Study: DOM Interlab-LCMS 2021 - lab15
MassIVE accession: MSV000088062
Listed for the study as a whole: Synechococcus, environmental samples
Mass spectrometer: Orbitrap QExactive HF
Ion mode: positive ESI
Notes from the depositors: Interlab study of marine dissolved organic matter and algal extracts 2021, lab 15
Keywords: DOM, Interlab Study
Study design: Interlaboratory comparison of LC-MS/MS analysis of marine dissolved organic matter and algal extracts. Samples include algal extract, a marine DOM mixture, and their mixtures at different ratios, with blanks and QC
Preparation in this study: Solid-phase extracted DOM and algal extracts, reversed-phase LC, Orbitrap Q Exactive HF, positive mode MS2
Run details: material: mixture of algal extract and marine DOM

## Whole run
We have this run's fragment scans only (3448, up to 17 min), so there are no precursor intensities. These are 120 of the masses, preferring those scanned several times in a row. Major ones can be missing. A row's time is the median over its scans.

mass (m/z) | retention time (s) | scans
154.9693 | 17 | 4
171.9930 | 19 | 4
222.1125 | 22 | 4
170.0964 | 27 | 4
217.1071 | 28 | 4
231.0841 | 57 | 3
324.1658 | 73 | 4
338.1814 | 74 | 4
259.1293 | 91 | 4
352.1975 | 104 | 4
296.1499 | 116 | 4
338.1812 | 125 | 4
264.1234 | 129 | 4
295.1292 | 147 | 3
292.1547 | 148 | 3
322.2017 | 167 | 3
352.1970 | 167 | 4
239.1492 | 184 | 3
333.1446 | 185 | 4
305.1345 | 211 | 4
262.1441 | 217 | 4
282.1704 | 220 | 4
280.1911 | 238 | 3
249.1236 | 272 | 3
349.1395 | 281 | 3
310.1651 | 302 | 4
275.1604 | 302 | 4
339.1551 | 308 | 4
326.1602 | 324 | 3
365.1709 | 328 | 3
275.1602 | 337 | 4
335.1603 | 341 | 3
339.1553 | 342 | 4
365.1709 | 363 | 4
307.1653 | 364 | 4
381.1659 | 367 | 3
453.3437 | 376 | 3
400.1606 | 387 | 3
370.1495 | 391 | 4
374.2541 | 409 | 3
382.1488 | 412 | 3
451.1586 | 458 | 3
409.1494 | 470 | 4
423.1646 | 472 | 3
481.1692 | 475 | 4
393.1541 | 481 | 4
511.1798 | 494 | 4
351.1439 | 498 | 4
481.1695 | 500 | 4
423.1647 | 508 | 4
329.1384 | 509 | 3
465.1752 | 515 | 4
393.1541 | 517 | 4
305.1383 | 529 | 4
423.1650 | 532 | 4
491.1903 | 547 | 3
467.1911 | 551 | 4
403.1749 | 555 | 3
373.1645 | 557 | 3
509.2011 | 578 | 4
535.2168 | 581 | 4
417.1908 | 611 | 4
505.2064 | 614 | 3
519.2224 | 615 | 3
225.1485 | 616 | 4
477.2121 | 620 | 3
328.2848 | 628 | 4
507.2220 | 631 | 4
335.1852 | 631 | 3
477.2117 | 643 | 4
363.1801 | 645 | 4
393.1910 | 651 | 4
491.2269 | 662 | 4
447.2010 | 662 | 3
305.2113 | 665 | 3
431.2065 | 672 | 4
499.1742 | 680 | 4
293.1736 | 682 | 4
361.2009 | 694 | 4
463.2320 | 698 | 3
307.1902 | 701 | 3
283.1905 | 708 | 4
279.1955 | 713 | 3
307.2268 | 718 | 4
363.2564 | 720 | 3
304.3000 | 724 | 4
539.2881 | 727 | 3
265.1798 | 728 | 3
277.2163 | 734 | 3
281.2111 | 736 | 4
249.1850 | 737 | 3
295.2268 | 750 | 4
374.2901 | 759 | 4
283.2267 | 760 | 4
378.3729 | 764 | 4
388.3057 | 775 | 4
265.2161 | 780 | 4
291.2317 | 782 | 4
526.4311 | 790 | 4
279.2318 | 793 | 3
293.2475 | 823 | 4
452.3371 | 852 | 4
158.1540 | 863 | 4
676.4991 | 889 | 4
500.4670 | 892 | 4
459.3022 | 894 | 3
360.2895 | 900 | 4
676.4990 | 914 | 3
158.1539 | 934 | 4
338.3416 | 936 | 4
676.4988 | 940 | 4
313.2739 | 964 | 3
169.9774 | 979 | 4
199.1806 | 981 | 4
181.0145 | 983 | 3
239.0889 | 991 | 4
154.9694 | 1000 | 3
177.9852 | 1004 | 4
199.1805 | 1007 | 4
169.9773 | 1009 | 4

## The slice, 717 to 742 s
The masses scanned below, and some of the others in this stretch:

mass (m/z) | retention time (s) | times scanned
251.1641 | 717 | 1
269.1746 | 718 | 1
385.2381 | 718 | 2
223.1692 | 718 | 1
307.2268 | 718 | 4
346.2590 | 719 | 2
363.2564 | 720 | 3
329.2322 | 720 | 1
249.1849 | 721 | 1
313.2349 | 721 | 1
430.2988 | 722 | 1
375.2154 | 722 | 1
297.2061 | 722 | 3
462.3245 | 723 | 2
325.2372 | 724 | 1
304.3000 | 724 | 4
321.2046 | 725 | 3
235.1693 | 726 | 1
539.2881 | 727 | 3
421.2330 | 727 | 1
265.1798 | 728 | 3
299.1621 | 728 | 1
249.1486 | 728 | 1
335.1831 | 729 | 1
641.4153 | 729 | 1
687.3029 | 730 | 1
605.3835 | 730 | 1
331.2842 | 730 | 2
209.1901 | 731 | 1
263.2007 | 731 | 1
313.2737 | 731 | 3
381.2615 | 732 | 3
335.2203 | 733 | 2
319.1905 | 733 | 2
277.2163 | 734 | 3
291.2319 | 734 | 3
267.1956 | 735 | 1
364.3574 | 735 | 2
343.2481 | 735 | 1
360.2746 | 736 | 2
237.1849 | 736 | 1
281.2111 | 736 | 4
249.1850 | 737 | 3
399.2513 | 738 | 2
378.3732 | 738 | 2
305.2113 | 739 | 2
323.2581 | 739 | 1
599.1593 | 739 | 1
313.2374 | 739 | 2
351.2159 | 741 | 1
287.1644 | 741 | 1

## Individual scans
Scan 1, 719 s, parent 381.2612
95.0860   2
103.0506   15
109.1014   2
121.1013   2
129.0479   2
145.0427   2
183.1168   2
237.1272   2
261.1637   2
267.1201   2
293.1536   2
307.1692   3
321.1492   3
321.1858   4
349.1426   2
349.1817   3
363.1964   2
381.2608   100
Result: Ion formula probably C20H38NaO5+. This ion alone may not settle the call.

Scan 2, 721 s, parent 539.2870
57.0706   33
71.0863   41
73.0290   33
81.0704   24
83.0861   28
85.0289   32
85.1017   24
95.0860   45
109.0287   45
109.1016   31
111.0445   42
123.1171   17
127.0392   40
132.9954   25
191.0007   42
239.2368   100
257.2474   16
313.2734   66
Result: Small ions: 127.0392 C6H7O3+, 123.1171 C9H15+, 111.0445 C6H7O2+, 109.1016 C8H13+, 109.0287 C6H5O2+, 95.0860 C7H11+, 85.1017 C6H13+, 85.0289 C4H5O2+, 83.0861 C6H11+, 81.0704 C6H9+, 73.0290 C3H5O2+, 71.0863 C5H11+, 57.0706 C4H9+.

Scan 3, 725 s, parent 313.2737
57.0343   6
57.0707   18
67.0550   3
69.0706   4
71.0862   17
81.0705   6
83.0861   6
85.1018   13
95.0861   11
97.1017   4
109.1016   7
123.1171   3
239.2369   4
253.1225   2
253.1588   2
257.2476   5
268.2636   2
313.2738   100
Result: Composition C19H37O3+; not identified further. (p = 1.00). Likely class: Glycerolipids.
Annotated peaks:
- 57.0343 C3H5O+
- 57.0707 C4H9+
- 67.0550 C5H7+
- 69.0706 C5H9+
- 71.0862 C5H11+
- 81.0705 C6H9+
- 83.0861 C6H11+
- 85.1018 C6H13+
- 95.0861 C7H11+
- 97.1017 C7H13+
- 109.1016 C8H13+
- 123.1171 C9H15+
- 239.2369 C16H31O+ loss of C3H6O2
- 257.2476 C16H33O2+ loss of C3H4O
- 313.2738 C19H37O3+ (precursor)

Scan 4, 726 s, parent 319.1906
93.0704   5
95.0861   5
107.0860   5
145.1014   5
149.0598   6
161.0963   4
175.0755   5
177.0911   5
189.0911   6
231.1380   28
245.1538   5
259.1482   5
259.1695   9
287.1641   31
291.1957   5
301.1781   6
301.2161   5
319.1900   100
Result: Composition C19H27O4+; not identified further. (p = 0.99).
Annotated peaks:
- 93.0704 C7H9+
- 95.0861 C7H11+
- 107.0860 C8H11+
- 145.1014 C11H13+
- 149.0598 C9H9O2+
- 161.0963 C11H13O+
- 175.0755 C11H11O2+
- 177.0911 C11H13O2+
- 189.0911 C12H13O2+
- 231.1380 C15H19O2+ loss of C4H8O2
- 245.1538 C16H21O2+ loss of C3H6O2
- 259.1695 C17H23O2+ loss of C2H4O2
- 287.1641 C18H23O3+ loss of CH4O
- 291.1957 C18H27O3+ loss of CO
- 319.1900 C19H27O4+ (precursor)

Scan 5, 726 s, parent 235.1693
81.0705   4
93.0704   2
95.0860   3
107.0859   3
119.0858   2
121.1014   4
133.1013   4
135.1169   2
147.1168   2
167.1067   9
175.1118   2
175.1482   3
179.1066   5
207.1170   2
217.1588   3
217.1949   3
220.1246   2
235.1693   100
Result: Composition C15H23O2+; not identified further. (p = 1.00).
Annotated peaks:
- 81.0705 C6H9+
- 93.0704 C7H9+
- 95.0860 C7H11+
- 107.0859 C8H11+
- 119.0858 C9H11+
- 121.1014 C9H13+
- 133.1013 C10H13+
- 135.1169 C10H15+
- 147.1168 C11H15+ loss of C4H8O2
- 167.1067 C10H15O2+ loss of C5H8
- 175.1118 C12H15O+ loss of C3H8O
- 175.1482 C13H19+ loss of C2H4O2
- 179.1066 C11H15O2+ loss of C4H8
- 217.1588 C15H21O+ loss of H2O
- 235.1693 C15H23O2+ (precursor)

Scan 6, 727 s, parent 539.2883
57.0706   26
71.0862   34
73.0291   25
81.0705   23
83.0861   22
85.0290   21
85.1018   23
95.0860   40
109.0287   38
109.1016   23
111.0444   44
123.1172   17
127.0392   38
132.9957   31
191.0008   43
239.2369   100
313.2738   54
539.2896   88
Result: Ion formula probably C25H47O10S+. (p = 0.51).
Annotated peaks:
- 57.0706 C4H9+
- 71.0862 C5H11+
- 73.0291 C3H5O2+
- 81.0705 C6H9+
- 83.0861 C6H11+
- 85.0290 C4H5O2+
- 85.1018 C6H13+
- 95.0860 C7H11+
- 109.0287 C6H5O2+
- 109.1016 C8H13+
- 111.0444 C6H7O2+
- 123.1172 C9H15+
- 127.0392 C6H7O3+
- 132.9957 C4H5O3S+
- 191.0008 C6H7O5S+
- 239.2369 C16H31O+
- 313.2738 C19H37O3+
- 539.2896 C25H47O10S+ (precursor)

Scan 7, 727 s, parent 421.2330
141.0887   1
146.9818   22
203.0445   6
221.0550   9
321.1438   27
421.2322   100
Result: Likely formula C18H39O7P ([M+Na]+, ion C18H39NaO7P+). (p = 1.00).
Annotated peaks:
- 141.0887 C6H14NaO2+
- 146.9818 C2H5NaO4P+
- 203.0445 C6H13NaO4P+
- 221.0550 C6H15NaO5P+
- 321.1438 C12H27NaO6P+
- 421.2322 C18H39NaO7P+ (precursor)
Possible structures for C18H39O7P [M+Na]+ (probability):
- Tri(butoxyethyl)phosphate, CCCCOCCOP(=O)(OCCOCCCC)OCCOCCCC (17%)
- not listed (83%)

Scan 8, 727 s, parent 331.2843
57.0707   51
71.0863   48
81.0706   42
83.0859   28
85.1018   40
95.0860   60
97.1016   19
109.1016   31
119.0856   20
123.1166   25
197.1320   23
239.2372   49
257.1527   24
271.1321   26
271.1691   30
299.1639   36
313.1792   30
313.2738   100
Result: [M+H]+ of MG 16:0, C19H38O4. (p = 0.93).
Annotated peaks:
- 57.0707 C4H9+
- 71.0863 C5H11+
- 81.0706 C6H9+
- 83.0859 C6H11+
- 85.1018 C6H13+
- 95.0860 C7H11+
- 97.1016 C7H13+
- 109.1016 C8H13+
- 119.0856 C9H11+
- 123.1166 C9H15+
- 239.2372 C16H31O+ loss of C3H8O3
- 313.2738 C19H37O3+ loss of H2O

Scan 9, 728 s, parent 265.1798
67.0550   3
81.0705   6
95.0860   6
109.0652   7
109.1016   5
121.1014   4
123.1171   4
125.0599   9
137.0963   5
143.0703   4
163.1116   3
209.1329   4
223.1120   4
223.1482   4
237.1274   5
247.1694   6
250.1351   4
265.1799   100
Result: Composition C16H25O3+; not identified further. (p = 0.96).
Annotated peaks:
- 67.0550 C5H7+
- 81.0705 C6H9+
- 95.0860 C7H11+
- 109.0652 C7H9O+
- 109.1016 C8H13+
- 121.1014 C9H13+
- 123.1171 C9H15+
- 125.0599 C7H9O2+
- 137.0963 C9H13O+
- 143.0703 C7H11O3+
- 163.1116 C11H15O+
- 247.1694 C16H23O2+ loss of H2O
- 265.1799 C16H25O3+ (precursor)

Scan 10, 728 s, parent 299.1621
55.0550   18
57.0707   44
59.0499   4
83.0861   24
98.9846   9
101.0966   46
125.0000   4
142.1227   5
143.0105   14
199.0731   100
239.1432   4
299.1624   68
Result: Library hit: Bis(2-butoxyethyl) hydrogen phosphate; C12H27O6P; [M+H]+; CCCCOCCOP(=O)(O)OCCOCCCC.
Annotated peaks:
- 55.0550 C4H7+
- 57.0707 C4H9+ (*CCCC)
- 59.0499 C3H7O+
- 83.0861 C6H11+
- 98.9846 H4O4P+
- 101.0966 C6H13O+ (*CCOCCCC)
- 143.0105 C2H8O5P+
- 199.0731 C6H16O5P+ (*OP(=O)(O)OCCOCCCC)
- 299.1624 C12H28O6P+ (precursor)

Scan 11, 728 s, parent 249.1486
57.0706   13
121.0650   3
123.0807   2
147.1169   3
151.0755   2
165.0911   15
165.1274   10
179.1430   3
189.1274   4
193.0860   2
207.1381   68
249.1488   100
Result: Composition C15H21O3+; not identified further. (p = 1.00).
Annotated peaks:
- 57.0706 C4H9+
- 121.0650 C8H9O+
- 165.0911 C10H13O2+ loss of C5H8O
- 165.1274 C11H17O+ loss of C4H4O2
- 179.1430 C12H19O+ loss of C3H2O2
- 189.1274 C13H17O+ loss of C2H4O2
- 207.1381 C13H19O2+ loss of C2H2O
- 249.1488 C15H21O3+ (precursor)

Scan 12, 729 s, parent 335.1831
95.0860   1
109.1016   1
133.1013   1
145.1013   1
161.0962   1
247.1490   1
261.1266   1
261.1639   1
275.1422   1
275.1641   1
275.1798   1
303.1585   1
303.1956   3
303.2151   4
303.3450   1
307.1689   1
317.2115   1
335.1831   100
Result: Ion formula probably C17H28NaO5+. This ion alone may not settle the call.

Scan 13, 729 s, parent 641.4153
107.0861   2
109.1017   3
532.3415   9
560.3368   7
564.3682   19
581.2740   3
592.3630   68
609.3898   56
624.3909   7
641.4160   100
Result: Candidate ion formulas, none certain: C37H57N2O7+, score 0.61. Assuming C37H57N2O7+: assigned product ions: 624.3909 C37H54NO7+, 609.3898 C36H53N2O6+, 592.3630 C36H50NO6+, 564.3682 C35H50NO5+, 560.3368 C35H46NO5+, 532.3415 C34H46NO4+, 109.1017 C8H13+. Neutral losses: CH4O to 609.3898.

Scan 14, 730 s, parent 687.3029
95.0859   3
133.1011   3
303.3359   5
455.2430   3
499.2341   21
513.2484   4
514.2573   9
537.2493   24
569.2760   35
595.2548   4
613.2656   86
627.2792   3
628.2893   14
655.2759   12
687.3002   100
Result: Ion formula probably C37H43N4O9+. (p = 0.51).
Annotated peaks:
- 513.2484 C29H37O8+
- 595.2548 C34H35N4O6+ loss of C3H8O3
- 613.2656 C34H37N4O7+ loss of C3H6O2
- 655.2759 C36H39N4O8+ loss of CH4O
- 687.3002 C37H43N4O9+ (precursor)

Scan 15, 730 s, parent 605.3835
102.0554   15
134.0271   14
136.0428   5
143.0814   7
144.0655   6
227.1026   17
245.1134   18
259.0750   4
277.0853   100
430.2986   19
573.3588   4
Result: Small ions: 144.0655 C6H10NO3+, 143.0814 C6H11N2O2+, 102.0554 C4H8NO2+.

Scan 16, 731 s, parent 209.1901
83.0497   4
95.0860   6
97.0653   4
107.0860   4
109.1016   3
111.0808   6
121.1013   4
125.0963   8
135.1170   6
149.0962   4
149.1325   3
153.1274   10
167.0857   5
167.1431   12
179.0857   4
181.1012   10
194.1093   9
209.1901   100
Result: Composition C14H25O+; not identified further. (p = 1.00).
Annotated peaks:
- 83.0497 C5H7O+
- 95.0860 C7H11+
- 97.0653 C6H9O+
- 107.0860 C8H11+
- 109.1016 C8H13+
- 111.0808 C7H11O+ loss of C7H14
- 121.1013 C9H13+ loss of C5H12O
- 125.0963 C8H13O+ loss of C6H12
- 135.1170 C10H15+ loss of C4H10O
- 149.1325 C11H17+ loss of C3H8O
- 153.1274 C10H17O+ loss of C4H8
- 167.1431 C11H19O+ loss of C3H6
- 209.1901 C14H25O+ (precursor)
Possible structures for C14H26O2 [M+H-H2O]+ (probability):
- 2,4,7,9-Tetramethyl-5-decyne-4,7-diol, CC(C)CC(C)(O)C#CC(C)(O)CC(C)C (20%)
- not listed (80%)

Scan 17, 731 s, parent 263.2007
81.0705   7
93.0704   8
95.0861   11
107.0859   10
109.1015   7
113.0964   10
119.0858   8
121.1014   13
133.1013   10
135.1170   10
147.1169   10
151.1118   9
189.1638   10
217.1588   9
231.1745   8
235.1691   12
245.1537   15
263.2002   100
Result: Composition C17H27O2+; not identified further. (p = 1.00).
Annotated peaks:
- 81.0705 C6H9+
- 93.0704 C7H9+
- 95.0861 C7H11+
- 107.0859 C8H11+
- 109.1015 C8H13+
- 113.0964 C7H13O+
- 119.0858 C9H11+
- 121.1014 C9H13+
- 133.1013 C10H13+
- 135.1170 C10H15+
- 147.1169 C11H15+
- 151.1118 C10H15O+
- 189.1638 C14H21+ loss of C3H6O2
- 217.1588 C15H21O+ loss of C2H6O
- 231.1745 C16H23O+ loss of CH4O
- 235.1691 C15H23O2+ loss of C2H4
- 263.2002 C17H27O2+ (precursor)

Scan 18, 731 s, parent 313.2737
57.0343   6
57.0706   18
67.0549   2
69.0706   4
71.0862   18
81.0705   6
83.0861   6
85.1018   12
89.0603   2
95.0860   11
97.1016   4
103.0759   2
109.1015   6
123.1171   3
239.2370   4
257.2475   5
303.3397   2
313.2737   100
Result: Comes out with scan 8, and the two masses fit one molecule, C19H38O4, as [M+H]+ there and [M+H-H2O]+ here. So this ion is probably C19H37O3+.
Annotated peaks:
- 57.0343 C3H5O+
- 57.0706 C4H9+
- 67.0549 C5H7+
- 69.0706 C5H9+
- 71.0862 C5H11+
- 81.0705 C6H9+
- 83.0861 C6H11+
- 85.1018 C6H13+
- 95.0860 C7H11+
- 97.1016 C7H13+
- 103.0759 C5H11O2+
- 109.1015 C8H13+
- 123.1171 C9H15+
- 239.2370 C16H31O+ loss of C3H6O2
- 257.2475 C16H33O2+ loss of C3H4O
- 313.2737 C19H37O3+ (precursor)

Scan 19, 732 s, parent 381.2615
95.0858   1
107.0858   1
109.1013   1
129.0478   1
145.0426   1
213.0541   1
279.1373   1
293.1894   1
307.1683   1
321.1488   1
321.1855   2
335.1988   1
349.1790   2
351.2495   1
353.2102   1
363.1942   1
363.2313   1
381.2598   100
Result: Composition C20H38NaO5+; not identified further. This ion alone may not settle the call.

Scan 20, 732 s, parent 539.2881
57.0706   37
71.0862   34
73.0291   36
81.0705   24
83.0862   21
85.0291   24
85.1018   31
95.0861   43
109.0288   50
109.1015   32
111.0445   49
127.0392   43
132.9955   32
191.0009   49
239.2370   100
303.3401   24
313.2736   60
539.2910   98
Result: Ion formula probably C25H47O10S+. (p = 0.51).
Annotated peaks:
- 57.0706 C4H9+
- 71.0862 C5H11+
- 73.0291 C3H5O2+
- 81.0705 C6H9+
- 83.0862 C6H11+
- 85.0291 C4H5O2+
- 85.1018 C6H13+
- 95.0861 C7H11+
- 109.0288 C6H5O2+
- 109.1015 C8H13+
- 111.0445 C6H7O2+
- 127.0392 C6H7O3+
- 132.9955 C4H5O3S+
- 191.0009 C6H7O5S+
- 239.2370 C16H31O+
- 313.2736 C19H37O3+
- 539.2910 C25H47O10S+ (precursor)

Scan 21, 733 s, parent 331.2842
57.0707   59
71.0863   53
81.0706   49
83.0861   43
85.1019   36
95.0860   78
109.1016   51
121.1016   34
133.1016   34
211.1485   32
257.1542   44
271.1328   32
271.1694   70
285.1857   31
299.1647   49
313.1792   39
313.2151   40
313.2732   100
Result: Tentatively the lipid MG 16:0 (C19H38O4, [M+H]+). (p = 0.64).
Annotated peaks:
- 57.0707 C4H9+
- 71.0863 C5H11+
- 81.0706 C6H9+
- 83.0861 C6H11+
- 85.1019 C6H13+
- 95.0860 C7H11+
- 109.1016 C8H13+
- 121.1016 C9H13+
- 133.1016 C10H13+
- 313.2732 C19H37O3+ loss of H2O

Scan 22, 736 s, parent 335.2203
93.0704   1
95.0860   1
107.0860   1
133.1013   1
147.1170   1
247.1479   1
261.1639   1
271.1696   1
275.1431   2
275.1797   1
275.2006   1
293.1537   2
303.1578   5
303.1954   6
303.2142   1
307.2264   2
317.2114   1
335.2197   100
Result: Ion formula probably C18H32NaO4+.

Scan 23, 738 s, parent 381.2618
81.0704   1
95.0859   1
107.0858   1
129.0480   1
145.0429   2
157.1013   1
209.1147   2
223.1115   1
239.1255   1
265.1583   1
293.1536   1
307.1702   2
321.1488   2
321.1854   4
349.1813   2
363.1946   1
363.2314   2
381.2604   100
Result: Ion formula probably C20H38NaO5+. This ion alone may not settle the call.

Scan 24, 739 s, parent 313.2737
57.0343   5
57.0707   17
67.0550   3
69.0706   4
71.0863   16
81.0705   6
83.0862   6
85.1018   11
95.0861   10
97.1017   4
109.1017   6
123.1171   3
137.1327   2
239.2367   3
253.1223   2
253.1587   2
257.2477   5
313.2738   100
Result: Comes out with scan 8, and the two masses fit one molecule, C19H38O4, as [M+H]+ there and [M+H-H2O]+ here. Probably MG 16:0, C19H38O4, as [M+H-H2O]+. (p = 0.83).
Annotated peaks:
- 57.0343 C3H5O+
- 57.0707 C4H9+
- 67.0550 C5H7+
- 69.0706 C5H9+
- 71.0863 C5H11+
- 81.0705 C6H9+
- 83.0862 C6H11+
- 85.1018 C6H13+
- 95.0861 C7H11+
- 97.1017 C7H13+
- 109.1017 C8H13+
- 123.1171 C9H15+
- 137.1327 C10H17+
- 239.2367 C16H31O+ loss of C3H6O2
- 257.2477 C16H33O2+ loss of C3H4O
- 313.2738 C19H37O3+ (precursor)

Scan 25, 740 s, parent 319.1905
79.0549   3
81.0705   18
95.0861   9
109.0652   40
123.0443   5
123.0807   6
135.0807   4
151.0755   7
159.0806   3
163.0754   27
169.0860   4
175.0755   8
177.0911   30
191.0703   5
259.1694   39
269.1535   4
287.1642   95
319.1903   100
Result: Composition C19H27O4+; not identified further. (p = 0.99).
Annotated peaks:
- 81.0705 C6H9+
- 95.0861 C7H11+
- 109.0652 C7H9O+
- 123.0443 C7H7O2+
- 123.0807 C8H11O+
- 135.0807 C9H11O+
- 151.0755 C9H11O2+
- 163.0754 C10H11O2+
- 169.0860 C9H13O3+
- 175.0755 C11H11O2+
- 177.0911 C11H13O2+
- 191.0703 C11H11O3+
- 259.1694 C17H23O2+ loss of C2H4O2
- 269.1535 C18H21O2+
- 287.1642 C18H23O3+ loss of CH4O
- 319.1903 C19H27O4+ (precursor)

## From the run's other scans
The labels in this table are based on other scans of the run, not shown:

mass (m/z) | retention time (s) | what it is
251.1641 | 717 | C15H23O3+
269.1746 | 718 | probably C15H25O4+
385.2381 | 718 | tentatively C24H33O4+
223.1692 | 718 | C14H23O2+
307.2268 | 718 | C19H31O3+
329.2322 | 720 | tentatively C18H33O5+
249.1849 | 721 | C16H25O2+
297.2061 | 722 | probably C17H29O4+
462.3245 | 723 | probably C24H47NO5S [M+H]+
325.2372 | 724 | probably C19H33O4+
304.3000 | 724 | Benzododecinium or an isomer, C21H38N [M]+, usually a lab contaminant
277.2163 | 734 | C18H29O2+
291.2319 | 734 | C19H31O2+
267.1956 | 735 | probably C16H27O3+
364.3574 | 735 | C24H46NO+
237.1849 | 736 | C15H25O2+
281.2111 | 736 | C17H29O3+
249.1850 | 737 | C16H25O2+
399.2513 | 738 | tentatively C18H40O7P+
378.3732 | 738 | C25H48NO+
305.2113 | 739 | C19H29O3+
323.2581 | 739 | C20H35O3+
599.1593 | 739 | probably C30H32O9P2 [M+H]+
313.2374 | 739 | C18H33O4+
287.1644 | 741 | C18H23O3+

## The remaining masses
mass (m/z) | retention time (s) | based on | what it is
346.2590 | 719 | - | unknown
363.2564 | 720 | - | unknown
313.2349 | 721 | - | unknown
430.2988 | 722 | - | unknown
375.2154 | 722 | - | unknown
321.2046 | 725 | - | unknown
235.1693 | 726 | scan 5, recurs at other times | C15H23O2+ (perhaps background, or a peak's tail)
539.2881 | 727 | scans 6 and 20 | tentatively C25H47O10S+
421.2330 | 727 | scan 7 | probably C18H39O7P [M+Na]+
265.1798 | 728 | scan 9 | C16H25O3+
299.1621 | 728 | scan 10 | putatively Bis(2-butoxyethyl) hydrogen phosphate, C12H27O6P [M+H]+, usually a lab contaminant
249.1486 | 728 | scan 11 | C15H21O3+
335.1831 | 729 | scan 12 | tentatively C17H28NaO5+
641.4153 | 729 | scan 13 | unknown
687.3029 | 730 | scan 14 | tentatively C37H43N4O9+
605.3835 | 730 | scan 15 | unknown
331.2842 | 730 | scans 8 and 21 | MG 16:0, C19H38O4 [M+H]+
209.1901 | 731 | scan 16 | C14H25O+
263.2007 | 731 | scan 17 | C17H27O2+
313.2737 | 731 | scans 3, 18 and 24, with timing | probably [M+H-H2O]+ of the molecule that gives 331.2842 (MG 16:0)
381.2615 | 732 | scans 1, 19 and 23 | tentatively C20H38NaO5+
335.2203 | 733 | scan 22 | tentatively C18H32NaO4+, in a PEG-type series, so probably a contaminant
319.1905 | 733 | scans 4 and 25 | C19H27O4+
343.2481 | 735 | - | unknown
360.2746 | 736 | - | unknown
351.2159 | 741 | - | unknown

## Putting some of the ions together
- At 730 s, 2 masses probably come from one molecule, MG 16:0 (C19H38O4): 331.2842 [M+H]+ and 313.2737 [M+H-H2O]+.